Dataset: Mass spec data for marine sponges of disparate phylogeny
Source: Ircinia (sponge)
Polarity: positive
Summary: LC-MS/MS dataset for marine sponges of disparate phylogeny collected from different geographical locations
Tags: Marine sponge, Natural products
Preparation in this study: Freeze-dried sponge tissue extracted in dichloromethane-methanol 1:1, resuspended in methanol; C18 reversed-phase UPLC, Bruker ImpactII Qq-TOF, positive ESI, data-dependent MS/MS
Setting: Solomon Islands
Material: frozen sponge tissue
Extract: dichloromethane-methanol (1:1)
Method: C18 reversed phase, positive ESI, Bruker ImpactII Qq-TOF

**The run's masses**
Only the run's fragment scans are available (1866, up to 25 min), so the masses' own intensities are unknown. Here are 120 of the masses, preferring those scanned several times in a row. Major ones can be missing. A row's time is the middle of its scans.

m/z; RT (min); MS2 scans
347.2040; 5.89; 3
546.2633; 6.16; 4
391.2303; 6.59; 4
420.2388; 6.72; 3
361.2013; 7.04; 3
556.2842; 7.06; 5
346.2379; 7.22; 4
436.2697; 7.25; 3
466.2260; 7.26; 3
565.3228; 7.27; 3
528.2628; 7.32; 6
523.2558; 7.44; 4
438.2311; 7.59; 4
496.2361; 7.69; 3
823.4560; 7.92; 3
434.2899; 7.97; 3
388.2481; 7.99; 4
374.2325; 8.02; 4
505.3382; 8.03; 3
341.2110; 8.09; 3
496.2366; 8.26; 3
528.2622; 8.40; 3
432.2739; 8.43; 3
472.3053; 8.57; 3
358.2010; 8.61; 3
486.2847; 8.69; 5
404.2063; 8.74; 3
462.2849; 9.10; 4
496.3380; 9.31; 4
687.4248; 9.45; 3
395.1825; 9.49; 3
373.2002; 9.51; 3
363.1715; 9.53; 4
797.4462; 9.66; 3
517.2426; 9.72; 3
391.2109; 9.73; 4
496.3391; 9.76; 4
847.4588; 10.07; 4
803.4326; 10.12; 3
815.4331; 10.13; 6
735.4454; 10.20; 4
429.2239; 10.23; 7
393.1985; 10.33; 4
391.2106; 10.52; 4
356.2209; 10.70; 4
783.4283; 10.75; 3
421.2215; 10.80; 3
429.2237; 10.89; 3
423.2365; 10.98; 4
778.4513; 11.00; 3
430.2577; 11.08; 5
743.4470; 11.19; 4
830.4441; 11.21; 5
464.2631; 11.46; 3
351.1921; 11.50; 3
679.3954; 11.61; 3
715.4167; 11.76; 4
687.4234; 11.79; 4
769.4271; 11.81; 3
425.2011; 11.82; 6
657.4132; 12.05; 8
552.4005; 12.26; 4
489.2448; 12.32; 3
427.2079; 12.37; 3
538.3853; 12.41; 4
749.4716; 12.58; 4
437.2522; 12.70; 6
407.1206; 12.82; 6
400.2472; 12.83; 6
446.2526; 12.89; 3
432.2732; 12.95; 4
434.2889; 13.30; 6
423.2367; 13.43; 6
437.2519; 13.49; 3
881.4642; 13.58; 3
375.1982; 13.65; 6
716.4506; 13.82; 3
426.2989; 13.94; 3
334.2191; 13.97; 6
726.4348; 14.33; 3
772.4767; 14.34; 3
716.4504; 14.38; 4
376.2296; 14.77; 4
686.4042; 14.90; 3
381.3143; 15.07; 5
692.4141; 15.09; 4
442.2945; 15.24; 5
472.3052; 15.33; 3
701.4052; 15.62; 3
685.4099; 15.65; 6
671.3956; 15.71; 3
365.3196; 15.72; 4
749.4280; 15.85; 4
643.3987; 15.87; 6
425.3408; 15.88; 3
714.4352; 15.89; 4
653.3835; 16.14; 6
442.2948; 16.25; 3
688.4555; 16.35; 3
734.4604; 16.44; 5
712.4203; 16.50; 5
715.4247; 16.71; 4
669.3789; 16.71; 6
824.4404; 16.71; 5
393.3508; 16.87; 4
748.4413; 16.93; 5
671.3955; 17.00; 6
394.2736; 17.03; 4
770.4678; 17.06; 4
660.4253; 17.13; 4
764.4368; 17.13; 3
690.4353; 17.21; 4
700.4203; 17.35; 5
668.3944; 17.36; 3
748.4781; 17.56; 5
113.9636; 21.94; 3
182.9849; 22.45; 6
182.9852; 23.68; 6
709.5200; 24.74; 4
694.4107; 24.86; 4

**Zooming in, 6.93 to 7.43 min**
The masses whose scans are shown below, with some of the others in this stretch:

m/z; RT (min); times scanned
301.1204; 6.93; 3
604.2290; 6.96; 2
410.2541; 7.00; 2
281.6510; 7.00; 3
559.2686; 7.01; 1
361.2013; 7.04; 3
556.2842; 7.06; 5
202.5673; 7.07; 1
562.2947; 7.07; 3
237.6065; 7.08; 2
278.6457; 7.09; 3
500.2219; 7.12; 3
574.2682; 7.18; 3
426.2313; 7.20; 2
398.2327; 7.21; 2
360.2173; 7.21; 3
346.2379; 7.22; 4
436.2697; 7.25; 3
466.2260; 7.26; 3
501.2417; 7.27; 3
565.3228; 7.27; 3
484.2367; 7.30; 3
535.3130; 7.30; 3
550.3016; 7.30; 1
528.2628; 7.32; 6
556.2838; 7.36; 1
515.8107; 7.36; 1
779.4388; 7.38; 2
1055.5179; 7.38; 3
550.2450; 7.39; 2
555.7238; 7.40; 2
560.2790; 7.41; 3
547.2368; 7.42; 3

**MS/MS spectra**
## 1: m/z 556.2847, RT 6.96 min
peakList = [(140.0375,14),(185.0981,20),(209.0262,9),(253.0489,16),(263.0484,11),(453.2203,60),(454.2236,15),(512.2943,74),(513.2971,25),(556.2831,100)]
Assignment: Neutral losses: CO2 to 512.2943.

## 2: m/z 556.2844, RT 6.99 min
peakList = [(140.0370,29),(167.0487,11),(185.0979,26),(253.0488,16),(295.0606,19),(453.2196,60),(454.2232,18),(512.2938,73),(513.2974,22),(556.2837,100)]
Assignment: Neutral losses: CO2 to 512.2938.

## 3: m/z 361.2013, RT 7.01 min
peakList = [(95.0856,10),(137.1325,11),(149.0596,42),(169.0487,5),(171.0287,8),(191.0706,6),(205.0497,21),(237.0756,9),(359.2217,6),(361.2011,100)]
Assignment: Best ion formula, uncertain: C21H29O5+. Confidence 0.64.
Fragment ions: 95.0856 C7H11+; 149.0596 C9H9O2+; 169.0487 C8H9O4+; 171.0287 C7H7O5+; 191.0706 C11H11O3+; 205.0497 C11H9O4+; 237.0756 C12H13O5+; 361.2011 C21H29O5+ precursor

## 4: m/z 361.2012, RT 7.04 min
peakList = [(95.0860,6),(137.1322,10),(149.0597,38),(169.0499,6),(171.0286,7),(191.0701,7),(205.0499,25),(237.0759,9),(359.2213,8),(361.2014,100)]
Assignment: Best ion formula, uncertain: C21H29O5+. Confidence 0.64.
Fragment ions: 95.0860 C7H11+; 149.0597 C9H9O2+; 169.0499 C8H9O4+; 171.0286 C7H7O5+; 191.0701 C11H11O3+; 205.0499 C11H9O4+; 237.0759 C12H13O5+; 361.2014 C21H29O5+ precursor

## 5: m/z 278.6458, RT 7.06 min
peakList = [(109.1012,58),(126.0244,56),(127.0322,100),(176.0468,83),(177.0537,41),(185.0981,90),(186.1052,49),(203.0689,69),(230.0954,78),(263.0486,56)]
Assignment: No confident match or formula.

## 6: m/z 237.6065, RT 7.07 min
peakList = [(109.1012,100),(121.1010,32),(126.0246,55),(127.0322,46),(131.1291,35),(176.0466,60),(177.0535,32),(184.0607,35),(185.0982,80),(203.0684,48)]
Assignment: No confident match or formula.

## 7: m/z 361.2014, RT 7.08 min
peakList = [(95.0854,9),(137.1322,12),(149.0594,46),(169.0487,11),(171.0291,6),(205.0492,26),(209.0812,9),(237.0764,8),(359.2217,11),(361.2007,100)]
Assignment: Best ion formula, uncertain: C21H29O5+. Confidence 0.64.
Fragment ions: 95.0854 C7H11+; 149.0594 C9H9O2+; 169.0487 C8H9O4+; 171.0291 C7H7O5+; 205.0492 C11H9O4+; 209.0812 C11H13O4+; 237.0764 C12H13O5+; 361.2007 C21H29O5+ precursor

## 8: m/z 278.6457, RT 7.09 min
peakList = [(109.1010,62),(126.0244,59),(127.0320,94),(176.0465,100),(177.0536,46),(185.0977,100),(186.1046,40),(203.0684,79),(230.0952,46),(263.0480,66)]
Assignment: No confident match or formula.

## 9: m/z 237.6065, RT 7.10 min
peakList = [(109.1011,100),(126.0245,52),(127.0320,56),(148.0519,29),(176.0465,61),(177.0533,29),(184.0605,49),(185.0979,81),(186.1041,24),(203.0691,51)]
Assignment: Not annotated.

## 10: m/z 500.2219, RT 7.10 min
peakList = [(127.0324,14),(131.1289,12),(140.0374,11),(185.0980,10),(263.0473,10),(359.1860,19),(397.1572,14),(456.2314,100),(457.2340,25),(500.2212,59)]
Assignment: Neutral losses: CO2 to 456.2314. Fragments with one fitting formula: 131.1289 C5H15N4+.

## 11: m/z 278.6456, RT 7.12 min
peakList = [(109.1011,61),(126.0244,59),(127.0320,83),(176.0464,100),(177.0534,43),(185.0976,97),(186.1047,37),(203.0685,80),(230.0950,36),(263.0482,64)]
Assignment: Not annotated.

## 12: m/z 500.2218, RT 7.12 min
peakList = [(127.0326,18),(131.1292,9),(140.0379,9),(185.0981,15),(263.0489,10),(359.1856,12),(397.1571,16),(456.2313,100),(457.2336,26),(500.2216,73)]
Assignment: Neutral losses: CO2 to 456.2313. Fragments with one fitting formula: 131.1292 C5H15N4+.

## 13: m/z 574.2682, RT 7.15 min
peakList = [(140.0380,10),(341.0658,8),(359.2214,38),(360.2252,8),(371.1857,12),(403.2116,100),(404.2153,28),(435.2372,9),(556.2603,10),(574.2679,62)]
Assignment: Neutral losses: C8H13NO5 to 371.1857. Formula candidates: C36H36N3O4+ 0.08.

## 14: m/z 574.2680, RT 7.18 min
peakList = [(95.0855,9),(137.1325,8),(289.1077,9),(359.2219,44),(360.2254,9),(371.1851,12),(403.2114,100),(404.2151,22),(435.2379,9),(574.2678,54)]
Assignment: Neutral losses: C8H13NO5 to 371.1851. Fragments with one fitting formula: 95.0855 C7H11+. Formula candidates: C27H44NO10S+ 0.14.

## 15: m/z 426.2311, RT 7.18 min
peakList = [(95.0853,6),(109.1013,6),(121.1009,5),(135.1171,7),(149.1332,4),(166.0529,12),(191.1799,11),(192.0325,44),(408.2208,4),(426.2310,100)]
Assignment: Best ion formula, uncertain: C22H36NO5S+. Confidence 0.51.
Fragment ions: 95.0853 C7H11+; 109.1013 C8H13+; 121.1009 C9H13+; 135.1171 C10H15+; 149.1332 C11H17+; 166.0529 C5H12NO3S+; 191.1799 C14H23+; 192.0325 C6H10NO4S+; 408.2208 C22H34NO4S+ (loss of H2O); 426.2310 C22H36NO5S+ precursor

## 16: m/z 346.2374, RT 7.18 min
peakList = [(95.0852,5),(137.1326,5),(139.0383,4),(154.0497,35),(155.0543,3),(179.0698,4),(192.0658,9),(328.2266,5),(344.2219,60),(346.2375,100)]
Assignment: Ion C21H32NO3+, likely [M+H]+ of C21H31NO3; structure open.

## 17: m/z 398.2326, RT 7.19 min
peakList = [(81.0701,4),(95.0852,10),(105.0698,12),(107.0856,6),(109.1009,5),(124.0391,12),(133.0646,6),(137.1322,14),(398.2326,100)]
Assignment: Best ion formula, uncertain: C24H32NO4+. Confidence 0.67.
Fragment ions: 81.0701 C6H9+; 95.0852 C7H11+; 105.0698 C8H9+; 107.0856 C8H11+; 109.1009 C8H13+; 124.0391 C6H6NO2+; 133.0646 C9H9O+; 398.2326 C24H32NO4+ precursor

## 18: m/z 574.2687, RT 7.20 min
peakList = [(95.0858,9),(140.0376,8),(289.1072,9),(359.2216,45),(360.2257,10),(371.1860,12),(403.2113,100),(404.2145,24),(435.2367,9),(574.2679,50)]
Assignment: Neutral losses: C8H13NO5 to 371.1860. Fragments with one fitting formula: 95.0858 C7H11+. Formula candidates: C36H36N3O4+ 0.16.

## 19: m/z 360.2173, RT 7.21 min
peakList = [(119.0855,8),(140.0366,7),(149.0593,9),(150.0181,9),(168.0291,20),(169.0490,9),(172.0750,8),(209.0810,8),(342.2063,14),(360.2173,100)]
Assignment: Composition C21H30NO4+; not identified further. Confidence 0.98.
Fragment ions: 119.0855 C9H11+; 149.0593 C9H9O2+; 150.0181 C7H4NO3+; 168.0291 C7H6NO4+; 169.0490 C8H9O4+; 172.0750 C11H10NO+; 209.0810 C11H13O4+; 342.2063 C21H28NO3+ (loss of H2O); 360.2173 C21H30NO4+ precursor

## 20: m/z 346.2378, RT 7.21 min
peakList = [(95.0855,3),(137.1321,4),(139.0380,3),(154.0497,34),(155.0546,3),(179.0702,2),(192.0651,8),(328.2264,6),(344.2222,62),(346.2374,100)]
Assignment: Ion C21H32NO3+, likely [M+H]+ of C21H31NO3; structure open.

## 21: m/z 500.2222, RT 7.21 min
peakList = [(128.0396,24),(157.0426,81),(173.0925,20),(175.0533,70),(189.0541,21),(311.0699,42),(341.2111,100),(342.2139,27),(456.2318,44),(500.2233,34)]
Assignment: Neutral losses: CO2 to 456.2318.

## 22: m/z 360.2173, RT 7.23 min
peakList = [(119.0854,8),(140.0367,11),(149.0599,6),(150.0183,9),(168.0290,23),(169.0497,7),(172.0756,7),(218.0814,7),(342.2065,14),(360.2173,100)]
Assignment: Composition C21H30NO4+; not identified further. Confidence 0.98.
Fragment ions: 119.0854 C9H11+; 149.0599 C9H9O2+; 150.0183 C7H4NO3+; 168.0290 C7H6NO4+; 169.0497 C8H9O4+; 172.0756 C11H10NO+; 218.0814 C12H12NO3+; 342.2065 C21H28NO3+ (loss of H2O); 360.2173 C21H30NO4+ precursor

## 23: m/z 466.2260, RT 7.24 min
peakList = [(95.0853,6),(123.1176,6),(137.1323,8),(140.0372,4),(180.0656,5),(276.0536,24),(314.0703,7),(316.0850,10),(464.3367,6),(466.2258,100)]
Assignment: Ion C24H36NO6S+, likely [M+H]+ of C24H35NO6S; structure open. Confidence 0.95.
Fragment ions: 95.0853 C7H11+; 123.1176 C9H15+; 140.0372 C3H10NO3S+; 180.0656 C9H10NO3+; 276.0536 C10H14NO6S+; 314.0703 C13H16NO6S+; 316.0850 C13H18NO6S+; 466.2258 C24H36NO6S+ precursor
Structure candidates for C24H35NO6S [M+H]+, most likely first: 10% CC(=CCC1=C(O)C(=O)C=C(N(C)CCS(=O)(=O)O)C1=O)CCC1(C)CCC=C(C)C1C (in silico); 90% other

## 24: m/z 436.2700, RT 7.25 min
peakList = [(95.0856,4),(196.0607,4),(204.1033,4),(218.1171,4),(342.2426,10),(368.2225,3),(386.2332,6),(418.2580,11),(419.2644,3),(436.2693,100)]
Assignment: Ion C24H38NO6+, likely [M+H]+ of C24H37NO6; structure open. Confidence 0.80.
Fragment ions: 95.0856 C7H11+; 196.0607 C9H10NO4+; 218.1171 C13H16NO2+; 342.2426 C22H32NO2+ (loss of C2H6O4); 368.2225 C23H30NO3+; 386.2332 C23H32NO4+; 418.2580 C24H36NO5+ (loss of H2O); 436.2693 C24H38NO6+ precursor

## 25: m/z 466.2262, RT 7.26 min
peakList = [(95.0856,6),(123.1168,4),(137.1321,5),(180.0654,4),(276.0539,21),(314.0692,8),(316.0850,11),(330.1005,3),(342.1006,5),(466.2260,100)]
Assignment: Ion C24H36NO6S+, likely [M+H]+ of C24H35NO6S; structure open. Confidence 0.94.
Fragment ions: 95.0856 C7H11+; 123.1168 C9H15+; 180.0654 C9H10NO3+; 276.0539 C10H14NO6S+; 314.0692 C13H16NO6S+; 316.0850 C13H18NO6S+; 330.1005 C14H20NO6S+; 342.1006 C15H20NO6S+; 466.2260 C24H36NO6S+ precursor
Structure candidates for C24H35NO6S [M+H]+, most likely first: 10% CC(=CCC1=C(O)C(=O)C=C(N(C)CCS(=O)(=O)O)C1=O)CCC1(C)CCC=C(C)C1C (in silico); 90% other

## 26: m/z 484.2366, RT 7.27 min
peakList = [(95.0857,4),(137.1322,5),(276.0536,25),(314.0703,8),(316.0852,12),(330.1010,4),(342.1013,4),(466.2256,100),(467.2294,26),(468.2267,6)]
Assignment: Best ion formula, uncertain: C24H38NO7S+. Another ion of the same compound would help confirm this. Confidence 0.87.
Fragment ions: 95.0857 C7H11+; 276.0536 C10H14NO6S+; 314.0703 C13H16NO6S+; 316.0852 C13H18NO6S+; 330.1010 C14H20NO6S+; 342.1013 C15H20NO6S+; 466.2256 C24H36NO6S+ (loss of H2O)

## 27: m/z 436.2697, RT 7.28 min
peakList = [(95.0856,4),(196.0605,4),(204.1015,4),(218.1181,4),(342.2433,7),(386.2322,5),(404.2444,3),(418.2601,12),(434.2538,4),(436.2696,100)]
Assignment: Ion C24H38NO6+, likely [M+H]+ of C24H37NO6; structure open. Confidence 0.79.
Fragment ions: 95.0856 C7H11+; 196.0605 C9H10NO4+; 204.1015 C12H14NO2+; 218.1181 C13H16NO2+; 342.2433 C22H32NO2+ (loss of C2H6O4); 386.2322 C23H32NO4+; 404.2444 C23H34NO5+ (loss of CH4O); 418.2601 C24H36NO5+ (loss of H2O); 436.2696 C24H38NO6+ precursor

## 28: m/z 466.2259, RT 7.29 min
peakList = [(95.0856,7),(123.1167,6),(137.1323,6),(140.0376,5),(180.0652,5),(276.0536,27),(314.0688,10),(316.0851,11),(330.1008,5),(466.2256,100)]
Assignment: Ion C24H36NO6S+, likely [M+H]+ of C24H35NO6S; structure open. Confidence 0.92.
Fragment ions: 95.0856 C7H11+; 123.1167 C9H15+; 140.0376 C3H10NO3S+; 180.0652 C9H10NO3+; 276.0536 C10H14NO6S+; 314.0688 C13H16NO6S+; 316.0851 C13H18NO6S+; 330.1008 C14H20NO6S+; 466.2256 C24H36NO6S+ precursor
Structure candidates for C24H35NO6S [M+H]+, most likely first: 10% CC(=CCC1=C(O)C(=O)C=C(N(C)CCS(=O)(=O)O)C1=O)CCC1(C)CCC=C(C)C1C (in silico); 90% other

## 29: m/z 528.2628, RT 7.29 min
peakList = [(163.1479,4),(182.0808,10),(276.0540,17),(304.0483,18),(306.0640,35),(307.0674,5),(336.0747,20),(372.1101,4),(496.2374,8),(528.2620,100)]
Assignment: Best ion formula, uncertain: C26H42NO8S+. Confidence 0.65.
Fragment ions: 163.1479 C12H19+; 182.0808 C9H12NO3+; 276.0540 C10H14NO6S+; 304.0483 C11H14NO7S+; 306.0640 C11H16NO7S+; 336.0747 C12H18NO8S+; 372.1101 C16H22NO7S+; 496.2374 C25H38NO7S+ (loss of CH4O); 528.2620 C26H42NO8S+ precursor

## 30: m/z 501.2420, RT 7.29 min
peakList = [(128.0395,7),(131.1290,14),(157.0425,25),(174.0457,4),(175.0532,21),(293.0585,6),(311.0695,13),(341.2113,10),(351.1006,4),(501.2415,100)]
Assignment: Fragments with one fitting formula: 131.1290 C5H15N4+. Formula candidates: C27H37N2O5S+ 0.32.

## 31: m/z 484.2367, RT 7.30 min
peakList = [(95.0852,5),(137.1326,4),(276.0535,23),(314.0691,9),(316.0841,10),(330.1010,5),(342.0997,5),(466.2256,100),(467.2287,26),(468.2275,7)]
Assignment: Best ion formula, uncertain: C24H38NO7S+. Another ion of the same compound would help confirm this. Confidence 0.86.
Fragment ions: 95.0852 C7H11+; 276.0535 C10H14NO6S+; 314.0691 C13H16NO6S+; 316.0841 C13H18NO6S+; 330.1010 C14H20NO6S+; 342.0997 C15H20NO6S+; 466.2256 C24H36NO6S+ (loss of H2O)

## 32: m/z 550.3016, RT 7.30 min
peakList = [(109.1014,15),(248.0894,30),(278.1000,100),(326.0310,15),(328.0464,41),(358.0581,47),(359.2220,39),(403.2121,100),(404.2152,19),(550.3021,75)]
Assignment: Fragments with one fitting formula: 109.1014 C8H13+.

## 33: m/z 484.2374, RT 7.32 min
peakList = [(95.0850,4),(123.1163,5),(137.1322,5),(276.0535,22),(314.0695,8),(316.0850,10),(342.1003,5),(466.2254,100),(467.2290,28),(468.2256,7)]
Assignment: Best ion formula, uncertain: C24H38NO7S+. Another ion of the same compound would help confirm this. Confidence 0.73.
Fragment ions: 95.0850 C7H11+; 123.1163 C9H15+; 276.0535 C10H14NO6S+; 314.0695 C13H16NO6S+; 316.0850 C13H18NO6S+; 342.1003 C15H20NO6S+; 466.2254 C24H36NO6S+ (loss of H2O)

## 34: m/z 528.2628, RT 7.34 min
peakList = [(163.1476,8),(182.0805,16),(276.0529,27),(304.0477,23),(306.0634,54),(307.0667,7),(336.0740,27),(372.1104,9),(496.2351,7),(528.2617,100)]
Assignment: Best ion formula, uncertain: C26H42NO8S+. Confidence 0.65.
Fragment ions: 163.1476 C12H19+; 182.0805 C9H12NO3+; 276.0529 C10H14NO6S+; 304.0477 C11H14NO7S+; 306.0634 C11H16NO7S+; 336.0740 C12H18NO8S+; 372.1104 C16H22NO7S+; 496.2351 C25H38NO7S+ (loss of CH4O); 528.2617 C26H42NO8S+ precursor

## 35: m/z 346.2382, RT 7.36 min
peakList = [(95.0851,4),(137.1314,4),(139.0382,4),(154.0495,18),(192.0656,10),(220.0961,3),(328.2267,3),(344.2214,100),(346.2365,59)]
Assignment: Ion C21H32NO3+, likely [M+H]+ of C21H31NO3; structure open.

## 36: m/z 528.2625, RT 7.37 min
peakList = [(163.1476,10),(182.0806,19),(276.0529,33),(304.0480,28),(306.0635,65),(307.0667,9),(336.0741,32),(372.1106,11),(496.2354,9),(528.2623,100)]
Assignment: Best ion formula, uncertain: C26H42NO8S+. Confidence 0.65.
Fragment ions: 163.1476 C12H19+; 182.0806 C9H12NO3+; 276.0529 C10H14NO6S+; 304.0480 C11H14NO7S+; 306.0635 C11H16NO7S+; 336.0741 C12H18NO8S+; 372.1106 C16H22NO7S+; 496.2354 C25H38NO7S+ (loss of CH4O); 528.2623 C26H42NO8S+ precursor

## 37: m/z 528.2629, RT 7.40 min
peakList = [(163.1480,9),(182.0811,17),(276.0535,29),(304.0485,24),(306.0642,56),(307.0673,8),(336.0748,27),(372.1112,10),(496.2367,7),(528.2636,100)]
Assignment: Best ion formula, uncertain: C26H42NO8S+. Confidence 0.65.
Fragment ions: 163.1480 C12H19+; 182.0811 C9H12NO3+; 276.0535 C10H14NO6S+; 304.0485 C11H14NO7S+; 306.0642 C11H16NO7S+; 336.0748 C12H18NO8S+; 372.1112 C16H22NO7S+; 496.2367 C25H38NO7S+ (loss of CH4O); 528.2636 C26H42NO8S+ precursor

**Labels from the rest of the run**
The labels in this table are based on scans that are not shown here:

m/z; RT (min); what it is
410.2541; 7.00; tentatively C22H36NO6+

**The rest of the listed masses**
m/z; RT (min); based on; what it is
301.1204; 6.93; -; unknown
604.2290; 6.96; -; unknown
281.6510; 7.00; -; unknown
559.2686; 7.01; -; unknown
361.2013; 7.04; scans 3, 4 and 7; tentatively C21H29O5+
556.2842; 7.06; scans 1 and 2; unknown
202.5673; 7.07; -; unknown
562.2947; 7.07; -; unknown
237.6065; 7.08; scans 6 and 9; unknown
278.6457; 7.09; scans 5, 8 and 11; unknown
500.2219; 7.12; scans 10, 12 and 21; unknown
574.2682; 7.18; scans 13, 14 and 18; unknown
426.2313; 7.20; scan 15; tentatively C22H36NO5S+
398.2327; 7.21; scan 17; tentatively C24H32NO4+
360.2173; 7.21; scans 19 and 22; C21H30NO4+
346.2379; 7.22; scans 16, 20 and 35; probably C21H31NO3 [M+H]+
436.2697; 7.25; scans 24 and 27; probably C24H37NO6 [M+H]+
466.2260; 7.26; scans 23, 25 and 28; probably C24H35NO6S [M+H]+
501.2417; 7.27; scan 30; unknown
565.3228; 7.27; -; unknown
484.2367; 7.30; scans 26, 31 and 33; tentatively C24H38NO7S+
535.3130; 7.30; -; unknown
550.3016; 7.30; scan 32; unknown
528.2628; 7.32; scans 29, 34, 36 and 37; tentatively C26H42NO8S+
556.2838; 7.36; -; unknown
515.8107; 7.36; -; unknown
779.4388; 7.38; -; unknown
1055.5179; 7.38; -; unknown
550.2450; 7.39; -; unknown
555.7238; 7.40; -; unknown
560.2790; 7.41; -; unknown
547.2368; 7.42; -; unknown